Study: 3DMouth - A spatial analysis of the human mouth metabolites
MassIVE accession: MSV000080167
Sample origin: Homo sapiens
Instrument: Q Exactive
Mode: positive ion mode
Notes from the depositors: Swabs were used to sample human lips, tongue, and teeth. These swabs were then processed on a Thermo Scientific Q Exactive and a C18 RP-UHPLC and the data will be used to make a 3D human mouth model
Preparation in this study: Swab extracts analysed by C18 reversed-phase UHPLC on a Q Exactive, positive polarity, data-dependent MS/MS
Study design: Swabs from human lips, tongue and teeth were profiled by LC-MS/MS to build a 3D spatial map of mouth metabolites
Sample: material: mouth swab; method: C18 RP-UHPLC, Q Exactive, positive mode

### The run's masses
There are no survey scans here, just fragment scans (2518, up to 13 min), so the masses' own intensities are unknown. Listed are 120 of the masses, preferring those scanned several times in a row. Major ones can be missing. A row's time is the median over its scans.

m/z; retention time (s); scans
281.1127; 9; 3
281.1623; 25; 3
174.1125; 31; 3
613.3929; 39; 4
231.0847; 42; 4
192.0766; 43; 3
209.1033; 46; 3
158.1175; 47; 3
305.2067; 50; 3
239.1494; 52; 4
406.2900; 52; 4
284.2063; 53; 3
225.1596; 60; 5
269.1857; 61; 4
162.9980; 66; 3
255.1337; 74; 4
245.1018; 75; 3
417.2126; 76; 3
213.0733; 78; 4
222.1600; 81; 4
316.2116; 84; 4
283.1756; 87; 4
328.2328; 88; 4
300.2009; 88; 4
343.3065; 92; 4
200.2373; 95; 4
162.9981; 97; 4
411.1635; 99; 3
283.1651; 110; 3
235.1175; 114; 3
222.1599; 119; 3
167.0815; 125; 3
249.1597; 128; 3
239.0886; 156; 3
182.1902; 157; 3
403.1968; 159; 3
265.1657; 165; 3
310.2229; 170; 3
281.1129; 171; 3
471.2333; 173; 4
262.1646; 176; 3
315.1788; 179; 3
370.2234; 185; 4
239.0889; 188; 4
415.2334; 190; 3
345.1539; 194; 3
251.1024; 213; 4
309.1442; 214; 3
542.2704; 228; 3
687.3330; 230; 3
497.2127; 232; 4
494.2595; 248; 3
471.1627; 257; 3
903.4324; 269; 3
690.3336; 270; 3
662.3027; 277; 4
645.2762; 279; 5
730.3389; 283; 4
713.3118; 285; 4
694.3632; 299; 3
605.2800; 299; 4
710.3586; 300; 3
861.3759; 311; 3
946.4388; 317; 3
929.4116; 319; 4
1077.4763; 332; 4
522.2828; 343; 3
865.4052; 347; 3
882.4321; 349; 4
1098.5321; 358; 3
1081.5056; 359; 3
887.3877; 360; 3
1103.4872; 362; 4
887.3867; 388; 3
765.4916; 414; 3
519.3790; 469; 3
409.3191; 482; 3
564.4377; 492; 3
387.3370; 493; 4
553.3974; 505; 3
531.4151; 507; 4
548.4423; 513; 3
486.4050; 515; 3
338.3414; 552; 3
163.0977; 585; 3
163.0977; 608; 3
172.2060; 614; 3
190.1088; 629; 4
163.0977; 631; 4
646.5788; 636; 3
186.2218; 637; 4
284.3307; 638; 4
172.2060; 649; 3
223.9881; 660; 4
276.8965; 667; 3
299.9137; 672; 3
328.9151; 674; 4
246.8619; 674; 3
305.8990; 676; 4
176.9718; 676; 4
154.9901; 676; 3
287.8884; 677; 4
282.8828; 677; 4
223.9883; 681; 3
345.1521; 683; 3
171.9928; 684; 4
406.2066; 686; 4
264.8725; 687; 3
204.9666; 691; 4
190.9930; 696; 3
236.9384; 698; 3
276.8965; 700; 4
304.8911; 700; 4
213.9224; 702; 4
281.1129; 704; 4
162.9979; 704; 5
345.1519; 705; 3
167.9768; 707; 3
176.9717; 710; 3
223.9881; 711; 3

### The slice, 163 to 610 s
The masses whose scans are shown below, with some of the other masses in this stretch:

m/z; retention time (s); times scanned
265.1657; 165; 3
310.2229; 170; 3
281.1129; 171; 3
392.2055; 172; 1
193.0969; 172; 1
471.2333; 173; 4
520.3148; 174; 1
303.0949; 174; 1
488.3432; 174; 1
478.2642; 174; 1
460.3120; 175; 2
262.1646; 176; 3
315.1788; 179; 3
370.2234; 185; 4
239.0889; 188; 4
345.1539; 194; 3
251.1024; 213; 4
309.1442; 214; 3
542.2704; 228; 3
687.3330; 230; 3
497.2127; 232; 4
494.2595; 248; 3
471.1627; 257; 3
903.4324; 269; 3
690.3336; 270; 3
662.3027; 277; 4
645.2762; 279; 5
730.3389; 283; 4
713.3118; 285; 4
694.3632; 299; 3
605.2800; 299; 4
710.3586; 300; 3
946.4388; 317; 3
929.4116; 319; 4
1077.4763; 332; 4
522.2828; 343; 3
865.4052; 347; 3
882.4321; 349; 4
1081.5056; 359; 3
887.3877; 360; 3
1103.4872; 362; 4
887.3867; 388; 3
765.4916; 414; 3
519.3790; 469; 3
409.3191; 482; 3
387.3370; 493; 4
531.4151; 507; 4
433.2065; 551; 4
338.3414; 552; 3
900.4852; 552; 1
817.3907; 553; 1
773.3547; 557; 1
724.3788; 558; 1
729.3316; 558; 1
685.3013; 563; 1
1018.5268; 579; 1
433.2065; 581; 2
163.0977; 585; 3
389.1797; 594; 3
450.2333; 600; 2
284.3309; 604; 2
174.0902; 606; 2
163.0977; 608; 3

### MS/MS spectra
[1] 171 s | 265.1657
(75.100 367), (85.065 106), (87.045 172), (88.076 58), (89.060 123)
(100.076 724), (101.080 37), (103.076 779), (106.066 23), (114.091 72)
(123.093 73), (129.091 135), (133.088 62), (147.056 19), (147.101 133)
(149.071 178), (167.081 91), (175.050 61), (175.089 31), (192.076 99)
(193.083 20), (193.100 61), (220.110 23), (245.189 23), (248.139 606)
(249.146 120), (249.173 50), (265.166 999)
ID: Likely formula C13H20N4O2 ([M+H]+, ion C13H21N4O2+). Estimated probability 0.88.
Peak formulas, by exact mass:
- m/z 85.065 C5H9O+
- m/z 87.045 C4H7O2+
- m/z 88.076 C4H10NO+
- m/z 100.076 C5H10NO+
- m/z 103.076 C5H11O2+
- m/z 114.091 C6H12NO+
- m/z 123.093 C7H11N2+
- m/z 129.091 C7H13O2+
- m/z 149.071 C8H9N2O+
- m/z 167.081 C8H11N2O2+
- m/z 192.076 C9H10N3O2+
- m/z 193.100 C10H13N2O2+
- m/z 248.139 C13H18N3O2+
- m/z 265.166 C13H21N4O2+ (precursor)

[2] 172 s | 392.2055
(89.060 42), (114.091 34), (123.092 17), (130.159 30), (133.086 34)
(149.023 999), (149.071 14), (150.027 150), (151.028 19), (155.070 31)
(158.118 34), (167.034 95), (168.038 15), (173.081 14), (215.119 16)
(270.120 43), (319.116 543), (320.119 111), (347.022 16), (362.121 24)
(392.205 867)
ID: Likely formula C20H27N5O2 ([M+Na]+, ion C20H27N5NaO2+). Another ion of the same compound would help confirm this. Estimated probability 0.80.
Peak formulas, by exact mass:
- m/z 167.034 C7H4N4Na+
- m/z 270.120 C13H17N3NaO2+
- m/z 319.116 C16H16N4NaO2+
- m/z 392.205 C20H27N5NaO2+ (precursor)

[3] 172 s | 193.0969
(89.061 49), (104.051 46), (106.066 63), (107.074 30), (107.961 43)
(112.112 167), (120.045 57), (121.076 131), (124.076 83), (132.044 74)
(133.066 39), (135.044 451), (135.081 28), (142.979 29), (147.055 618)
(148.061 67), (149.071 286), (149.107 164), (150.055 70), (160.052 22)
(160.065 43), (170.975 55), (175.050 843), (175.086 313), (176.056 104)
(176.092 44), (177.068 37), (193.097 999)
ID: Ion formula probably C10H13N2O2+. Estimated probability 0.88.
Peak formulas, by exact mass:
- m/z 104.051 C7H6N+
- m/z 106.066 C7H8N+
- m/z 120.045 C7H6NO+
- m/z 121.076 C7H9N2+
- m/z 124.076 C7H10NO+
- m/z 132.044 C8H6NO+
- m/z 133.066 C9H9O+
- m/z 135.044 C8H7O2+
- m/z 147.055 C8H7N2O+
- m/z 149.071 C8H9N2O+
- m/z 149.107 C9H13N2+
- m/z 150.055 C8H8NO2+
- m/z 175.086 C10H11N2O+
- m/z 177.068 C9H9N2O2+
- m/z 193.097 C10H13N2O2+ (precursor)

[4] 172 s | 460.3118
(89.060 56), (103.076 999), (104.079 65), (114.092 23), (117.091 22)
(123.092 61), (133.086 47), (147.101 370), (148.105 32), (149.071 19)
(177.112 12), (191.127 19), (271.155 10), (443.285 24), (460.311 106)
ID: Tentatively COCCOCCOCCOCCOCCOCCOCCOCCOCCOC (C20H42O10, [M+NH4]+). Estimated probability 0.65.
Candidates for C20H42O10 [M+NH4]+, with the chance of each:
- COCCOCCOCCOCCOCCOCCOCCOCCOCCOC (65%)
- something else (35%)
Peak formulas, by exact mass:
- m/z 89.060 C4H9O2+
- m/z 103.076 C5H11O2+
- m/z 133.086 C6H13O3+
- m/z 147.101 C7H15O3+
- m/z 460.311 C20H46NO10+ (precursor)

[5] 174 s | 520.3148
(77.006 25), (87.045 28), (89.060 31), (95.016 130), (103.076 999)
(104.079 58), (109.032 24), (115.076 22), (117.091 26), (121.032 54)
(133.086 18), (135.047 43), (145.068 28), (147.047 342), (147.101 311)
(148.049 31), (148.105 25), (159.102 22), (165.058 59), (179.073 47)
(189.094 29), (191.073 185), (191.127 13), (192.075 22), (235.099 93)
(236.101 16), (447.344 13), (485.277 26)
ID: Ion formula probably C22H50NO10S+. Estimated probability 0.85.
Peak formulas, by exact mass:
- m/z 95.016 C2H7O2S+
- m/z 103.076 C5H11O2+
- m/z 121.032 C4H9O2S+
- m/z 135.047 C5H11O2S+
- m/z 147.047 C6H11O2S+
- m/z 147.101 C7H15O3+
- m/z 165.058 C6H13O3S+
- m/z 179.073 C7H15O3S+
- m/z 191.073 C8H15O3S+

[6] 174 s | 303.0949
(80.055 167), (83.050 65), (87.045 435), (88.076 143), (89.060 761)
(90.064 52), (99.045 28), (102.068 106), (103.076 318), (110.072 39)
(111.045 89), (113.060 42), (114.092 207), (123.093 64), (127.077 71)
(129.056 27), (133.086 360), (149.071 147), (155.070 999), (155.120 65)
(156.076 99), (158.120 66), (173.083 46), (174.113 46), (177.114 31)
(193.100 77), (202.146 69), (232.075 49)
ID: Low-mass fragments fit 123.093 C7H11N2+, 89.060 C4H9O2+, 88.076 C4H10NO+, 87.045 C4H7O2+. Often a marker: 89.060 (polyethylene glycol unit); isomers are possible. Tentative formulas, best first: C10H15N4O7+ 0.15. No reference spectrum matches.

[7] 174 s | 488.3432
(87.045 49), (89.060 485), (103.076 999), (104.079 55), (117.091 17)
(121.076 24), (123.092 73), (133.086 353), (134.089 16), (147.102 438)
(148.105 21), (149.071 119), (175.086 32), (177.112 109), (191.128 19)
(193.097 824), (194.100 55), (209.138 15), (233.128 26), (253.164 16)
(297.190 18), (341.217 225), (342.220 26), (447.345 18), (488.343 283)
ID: Ion formula probably C22H50NO10+. This scan alone may not settle the call. Estimated probability 0.89.
Peak formulas, by exact mass:
- m/z 87.045 C4H7O2+
- m/z 89.060 C4H9O2+
- m/z 103.076 C5H11O2+
- m/z 133.086 C6H13O3+
- m/z 147.102 C7H15O3+
- m/z 177.112 C8H17O4+
- m/z 341.217 C15H33O8+
- m/z 488.343 C22H50NO10+ (precursor)

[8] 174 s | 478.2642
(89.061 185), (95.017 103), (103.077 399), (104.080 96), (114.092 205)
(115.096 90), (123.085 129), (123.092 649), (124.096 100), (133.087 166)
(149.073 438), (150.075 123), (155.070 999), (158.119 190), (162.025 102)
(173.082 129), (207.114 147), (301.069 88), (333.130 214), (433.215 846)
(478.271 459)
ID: Ion formula probably C20H41NNaO10+. Another ion of the same compound would help confirm this.

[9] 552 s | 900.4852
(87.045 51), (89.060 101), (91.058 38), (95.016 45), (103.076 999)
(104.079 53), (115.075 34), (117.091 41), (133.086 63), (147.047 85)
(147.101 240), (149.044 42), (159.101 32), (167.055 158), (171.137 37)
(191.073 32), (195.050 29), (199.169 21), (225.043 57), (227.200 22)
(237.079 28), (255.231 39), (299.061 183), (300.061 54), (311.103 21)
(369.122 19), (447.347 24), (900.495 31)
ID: Low-mass fragments fit 89.060 C4H9O2+, 87.045 C4H7O2+. Formula: undetermined. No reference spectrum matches.

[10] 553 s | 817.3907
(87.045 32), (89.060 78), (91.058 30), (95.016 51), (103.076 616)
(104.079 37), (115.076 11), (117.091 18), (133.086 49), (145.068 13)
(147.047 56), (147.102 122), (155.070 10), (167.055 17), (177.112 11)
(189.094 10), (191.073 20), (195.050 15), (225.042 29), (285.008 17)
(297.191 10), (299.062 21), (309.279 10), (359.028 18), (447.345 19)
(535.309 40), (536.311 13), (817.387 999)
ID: Low-mass fragments fit 89.060 C4H9O2+, 87.045 C4H7O2+. Formula: undetermined. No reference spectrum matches.

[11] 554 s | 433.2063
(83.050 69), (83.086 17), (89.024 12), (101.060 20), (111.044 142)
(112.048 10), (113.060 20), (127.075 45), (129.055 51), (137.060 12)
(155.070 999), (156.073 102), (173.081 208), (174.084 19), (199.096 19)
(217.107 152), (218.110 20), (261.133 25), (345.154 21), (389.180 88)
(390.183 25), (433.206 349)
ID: Tentatively 1,4,7,14,17,20-hexaoxacyclohexacosane-8,13,21,26-tetrone, O=C1CCCCC(=O)OCCOCCOC(=O)CCCCC(=O)OCCOCCO1 (C20H32O10, [M+H]+). Estimated probability 0.67.
Candidates for C20H32O10 [M+H]+, with the chance of each:
- 1,4,7,14,17,20-hexaoxacyclohexacosane-8,13,21,26-tetrone, O=C1CCCCC(=O)OCCOCCOC(=O)CCCCC(=O)OCCOCCO1 (67%)
- something else (33%)
Peak formulas, by exact mass:
- m/z 83.050 C5H7O+
- m/z 111.044 C6H7O2+
- m/z 127.075 C7H11O2+
- m/z 129.055 C6H9O3+
- m/z 217.107 C10H17O5+
- m/z 389.180 C18H29O9+
- m/z 433.206 C20H33O10+ (precursor)

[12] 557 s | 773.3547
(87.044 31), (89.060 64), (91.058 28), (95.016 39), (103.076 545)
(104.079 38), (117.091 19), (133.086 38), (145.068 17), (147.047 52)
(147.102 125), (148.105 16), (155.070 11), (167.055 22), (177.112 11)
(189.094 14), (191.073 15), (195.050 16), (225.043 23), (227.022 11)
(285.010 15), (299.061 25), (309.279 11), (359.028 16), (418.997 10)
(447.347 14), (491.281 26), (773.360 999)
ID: Low-mass fragments fit 89.060 C4H9O2+, 87.044 C4H7O2+. Formula: undetermined. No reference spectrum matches.

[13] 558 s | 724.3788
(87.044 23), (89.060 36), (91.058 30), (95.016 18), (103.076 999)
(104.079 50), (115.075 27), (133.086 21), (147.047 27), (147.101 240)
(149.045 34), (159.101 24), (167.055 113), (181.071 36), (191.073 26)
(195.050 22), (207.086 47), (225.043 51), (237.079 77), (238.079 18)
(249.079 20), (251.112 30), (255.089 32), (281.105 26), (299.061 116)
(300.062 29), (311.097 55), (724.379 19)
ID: Tentative formulas, best first: C30H62NO16S+ 0.18. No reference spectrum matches.

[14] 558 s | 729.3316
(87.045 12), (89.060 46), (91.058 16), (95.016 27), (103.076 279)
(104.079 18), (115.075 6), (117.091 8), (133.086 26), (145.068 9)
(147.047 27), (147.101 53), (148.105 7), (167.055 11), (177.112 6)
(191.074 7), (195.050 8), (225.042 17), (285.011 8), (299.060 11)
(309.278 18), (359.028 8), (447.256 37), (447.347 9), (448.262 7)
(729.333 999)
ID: Low-mass fragments fit 89.060 C4H9O2+. Often a marker: 89.060 (polyethylene glycol unit); isomers are possible. Formula: undetermined. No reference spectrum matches.

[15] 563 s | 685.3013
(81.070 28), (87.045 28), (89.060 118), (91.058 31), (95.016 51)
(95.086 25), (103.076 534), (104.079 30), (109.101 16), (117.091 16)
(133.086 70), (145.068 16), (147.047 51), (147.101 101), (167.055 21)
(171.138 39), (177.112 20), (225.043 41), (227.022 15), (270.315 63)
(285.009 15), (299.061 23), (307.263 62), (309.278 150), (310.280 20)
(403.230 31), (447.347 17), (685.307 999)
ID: Low-mass fragments fit 89.060 C4H9O2+, 87.045 C4H7O2+. Often a marker: 89.060 (polyethylene glycol unit); isomers are possible. Formula: undetermined. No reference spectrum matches.

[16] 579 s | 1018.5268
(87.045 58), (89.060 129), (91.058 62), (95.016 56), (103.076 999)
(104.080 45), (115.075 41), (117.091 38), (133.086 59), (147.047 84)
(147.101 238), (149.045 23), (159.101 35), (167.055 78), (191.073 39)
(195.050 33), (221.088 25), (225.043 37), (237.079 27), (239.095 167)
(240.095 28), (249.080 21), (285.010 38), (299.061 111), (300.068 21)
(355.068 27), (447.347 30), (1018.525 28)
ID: Low-mass fragments fit 89.060 C4H9O2+, 87.045 C4H7O2+. Formula: undetermined. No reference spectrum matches.

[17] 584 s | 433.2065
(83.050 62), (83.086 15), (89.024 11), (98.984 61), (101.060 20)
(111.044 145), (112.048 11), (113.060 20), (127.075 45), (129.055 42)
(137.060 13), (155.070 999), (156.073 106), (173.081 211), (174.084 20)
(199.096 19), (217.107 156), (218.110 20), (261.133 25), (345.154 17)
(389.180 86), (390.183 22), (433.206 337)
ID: Tentatively 1,4,7,14,17,20-hexaoxacyclohexacosane-8,13,21,26-tetrone, O=C1CCCCC(=O)OCCOCCOC(=O)CCCCC(=O)OCCOCCO1 (C20H32O10, [M+H]+). Estimated probability 0.67. Class: Carboxylic acids and derivatives.
Candidates for C20H32O10 [M+H]+, with the chance of each:
- 1,4,7,14,17,20-hexaoxacyclohexacosane-8,13,21,26-tetrone, O=C1CCCCC(=O)OCCOCCOC(=O)CCCCC(=O)OCCOCCO1 (67%)
- something else (33%)
Peak formulas, by exact mass:
- m/z 83.050 C5H7O+
- m/z 111.044 C6H7O2+
- m/z 127.075 C7H11O2+
- m/z 129.055 C6H9O3+
- m/z 217.107 C10H17O5+
- m/z 389.180 C18H29O9+
- m/z 433.206 C20H33O10+ (precursor)

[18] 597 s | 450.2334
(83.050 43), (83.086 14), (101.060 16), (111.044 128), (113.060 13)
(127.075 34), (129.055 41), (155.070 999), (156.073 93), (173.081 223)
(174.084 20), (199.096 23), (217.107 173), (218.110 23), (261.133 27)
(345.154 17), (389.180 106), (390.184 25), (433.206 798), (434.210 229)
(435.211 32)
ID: [M+NH4]+ of C20H32O10, probably 1,4,7,14,17,20-hexaoxacyclohexacosane-8,13,21,26-tetrone, O=C1CCCCC(=O)OCCOCCOC(=O)CCCCC(=O)OCCOCCO1. Estimated probability 0.74.
Candidates for C20H32O10 [M+NH4]+, with the chance of each:
- 1,4,7,14,17,20-hexaoxacyclohexacosane-8,13,21,26-tetrone, O=C1CCCCC(=O)OCCOCCOC(=O)CCCCC(=O)OCCOCCO1 (74%)
- something else (26%)
Peak formulas, by exact mass:
- m/z 83.050 C5H7O+
- m/z 111.044 C6H7O2+
- m/z 129.055 C6H9O3+
- m/z 217.107 C10H17O5+
- m/z 389.180 C18H29O9+
- m/z 433.206 C20H33O10+

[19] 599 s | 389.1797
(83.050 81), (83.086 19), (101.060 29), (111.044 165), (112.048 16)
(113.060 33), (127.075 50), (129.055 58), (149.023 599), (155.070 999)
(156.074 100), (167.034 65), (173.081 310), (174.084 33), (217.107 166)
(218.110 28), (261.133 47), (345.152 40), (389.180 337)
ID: Tentatively 1,4,7,14,17-pentaoxacyclotricosane-8,13,18,23-tetrone, O=C1CCCCC(=O)OCCOC(=O)CCCCC(=O)OCCOCCO1 (C18H28O9, [M+H]+). Estimated probability 0.65.
Candidates for C18H28O9 [M+H]+, with the chance of each:
- 1,4,7,14,17-pentaoxacyclotricosane-8,13,18,23-tetrone, O=C1CCCCC(=O)OCCOC(=O)CCCCC(=O)OCCOCCO1 (65%)
- something else (35%)
Peak formulas, by exact mass:
- m/z 83.050 C5H7O+
- m/z 111.044 C6H7O2+
- m/z 127.075 C7H11O2+
- m/z 129.055 C6H9O3+
- m/z 149.023 C8H5O3+
- m/z 167.034 C8H7O4+
- m/z 217.107 C10H17O5+
- m/z 261.133 C12H21O6+
- m/z 345.152 C16H25O8+
- m/z 389.180 C18H29O9+ (precursor)

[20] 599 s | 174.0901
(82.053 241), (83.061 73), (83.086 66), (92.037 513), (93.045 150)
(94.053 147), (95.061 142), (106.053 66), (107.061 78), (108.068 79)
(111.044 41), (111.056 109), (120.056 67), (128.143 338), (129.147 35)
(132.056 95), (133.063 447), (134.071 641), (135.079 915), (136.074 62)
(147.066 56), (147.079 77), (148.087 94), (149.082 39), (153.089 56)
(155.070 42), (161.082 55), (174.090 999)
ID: Low-mass fragments fit 83.086 C6H11+. Formula: undetermined. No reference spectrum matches.

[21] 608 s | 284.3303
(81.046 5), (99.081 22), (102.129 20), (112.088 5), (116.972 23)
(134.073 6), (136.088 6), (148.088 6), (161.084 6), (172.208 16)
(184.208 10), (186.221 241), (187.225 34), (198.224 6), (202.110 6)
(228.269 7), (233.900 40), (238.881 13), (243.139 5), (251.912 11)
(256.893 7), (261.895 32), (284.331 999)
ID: Ion formula probably C19H42N+. This scan alone may not settle the call. Estimated probability 0.81.
Peak formulas, by exact mass:
- m/z 102.129 C6H16N+
- m/z 172.208 C11H26N+
- m/z 184.208 C12H26N+
- m/z 186.221 C12H28N+
- m/z 284.331 C19H42N+ (precursor)

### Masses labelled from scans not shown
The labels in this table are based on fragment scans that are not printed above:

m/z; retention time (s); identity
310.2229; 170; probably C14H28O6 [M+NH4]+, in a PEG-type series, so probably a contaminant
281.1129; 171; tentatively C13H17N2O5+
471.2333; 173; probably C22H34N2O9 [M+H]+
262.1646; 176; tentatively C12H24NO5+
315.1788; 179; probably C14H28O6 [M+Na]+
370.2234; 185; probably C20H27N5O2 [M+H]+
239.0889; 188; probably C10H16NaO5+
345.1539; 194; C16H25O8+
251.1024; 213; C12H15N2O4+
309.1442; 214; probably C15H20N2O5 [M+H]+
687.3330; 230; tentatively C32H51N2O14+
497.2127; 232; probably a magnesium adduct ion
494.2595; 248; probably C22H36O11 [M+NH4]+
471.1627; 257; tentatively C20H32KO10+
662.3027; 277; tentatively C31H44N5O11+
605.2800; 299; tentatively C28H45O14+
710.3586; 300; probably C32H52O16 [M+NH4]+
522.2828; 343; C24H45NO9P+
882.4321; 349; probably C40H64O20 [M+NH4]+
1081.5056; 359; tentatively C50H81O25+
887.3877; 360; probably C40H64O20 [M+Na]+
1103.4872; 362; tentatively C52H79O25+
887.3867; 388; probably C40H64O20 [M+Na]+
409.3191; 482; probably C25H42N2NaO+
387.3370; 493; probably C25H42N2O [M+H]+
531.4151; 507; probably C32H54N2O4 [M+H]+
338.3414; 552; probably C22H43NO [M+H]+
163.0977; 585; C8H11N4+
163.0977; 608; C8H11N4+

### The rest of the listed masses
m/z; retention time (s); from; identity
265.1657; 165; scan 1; probably C13H20N4O2 [M+H]+
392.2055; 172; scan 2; probably C20H27N5O2 [M+Na]+
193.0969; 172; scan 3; tentatively C10H13N2O2+
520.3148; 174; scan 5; tentatively C22H50NO10S+
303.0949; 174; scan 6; not assigned
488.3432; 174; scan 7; tentatively C22H50NO10+, in a PEG-type series, so probably a contaminant
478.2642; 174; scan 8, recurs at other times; tentatively C20H41NNaO10+ (perhaps background, or a peak's tail)
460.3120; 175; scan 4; tentatively COCCOCCOCCOCCOCCOCCOCCOCCOCCOC, C20H42O10 [M+NH4]+, usually a lab contaminant
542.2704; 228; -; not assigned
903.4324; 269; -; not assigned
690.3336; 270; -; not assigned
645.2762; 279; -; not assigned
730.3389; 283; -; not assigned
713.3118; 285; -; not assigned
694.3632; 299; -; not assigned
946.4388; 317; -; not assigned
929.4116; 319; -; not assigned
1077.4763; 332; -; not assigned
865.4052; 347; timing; probably [M+H]+ of the molecule that gives 882.4321 (C40H64O20)
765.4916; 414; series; likely a PEG-type polymer or detergent, one of a series 44.026 Da apart in neutral mass
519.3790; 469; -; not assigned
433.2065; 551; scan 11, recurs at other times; tentatively 1,4,7,14,17,20-hexaoxacyclohexacosane-8,13,21,26-tetrone, C20H32O10 [M+H]+, usually a lab contaminant (perhaps background, or a peak's tail)
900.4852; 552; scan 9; not assigned
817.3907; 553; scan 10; not assigned
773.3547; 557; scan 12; not assigned
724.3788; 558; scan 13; not assigned
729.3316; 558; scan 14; not assigned
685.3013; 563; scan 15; not assigned
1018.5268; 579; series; likely a PEG-type polymer or detergent, one of a series 44.026 Da apart in neutral mass
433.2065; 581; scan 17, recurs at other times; tentatively 1,4,7,14,17,20-hexaoxacyclohexacosane-8,13,21,26-tetrone, C20H32O10 [M+H]+, usually a lab contaminant (perhaps background, or a peak's tail)
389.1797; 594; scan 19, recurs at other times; tentatively 1,4,7,14,17-pentaoxacyclotricosane-8,13,18,23-tetrone, C18H28O9 [M+H]+, usually a lab contaminant (perhaps background, or a peak's tail)
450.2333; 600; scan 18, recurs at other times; likely 1,4,7,14,17,20-hexaoxacyclohexacosane-8,13,21,26-tetrone, C20H32O10 [M+NH4]+, usually a lab contaminant (perhaps background, or a peak's tail)
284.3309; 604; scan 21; tentatively C19H42N+
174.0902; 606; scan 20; not assigned

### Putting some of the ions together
- At 349 s, 2 masses probably come from one molecule, C40H64O20: 882.4321 [M+NH4]+ and 865.4052 [M+H]+.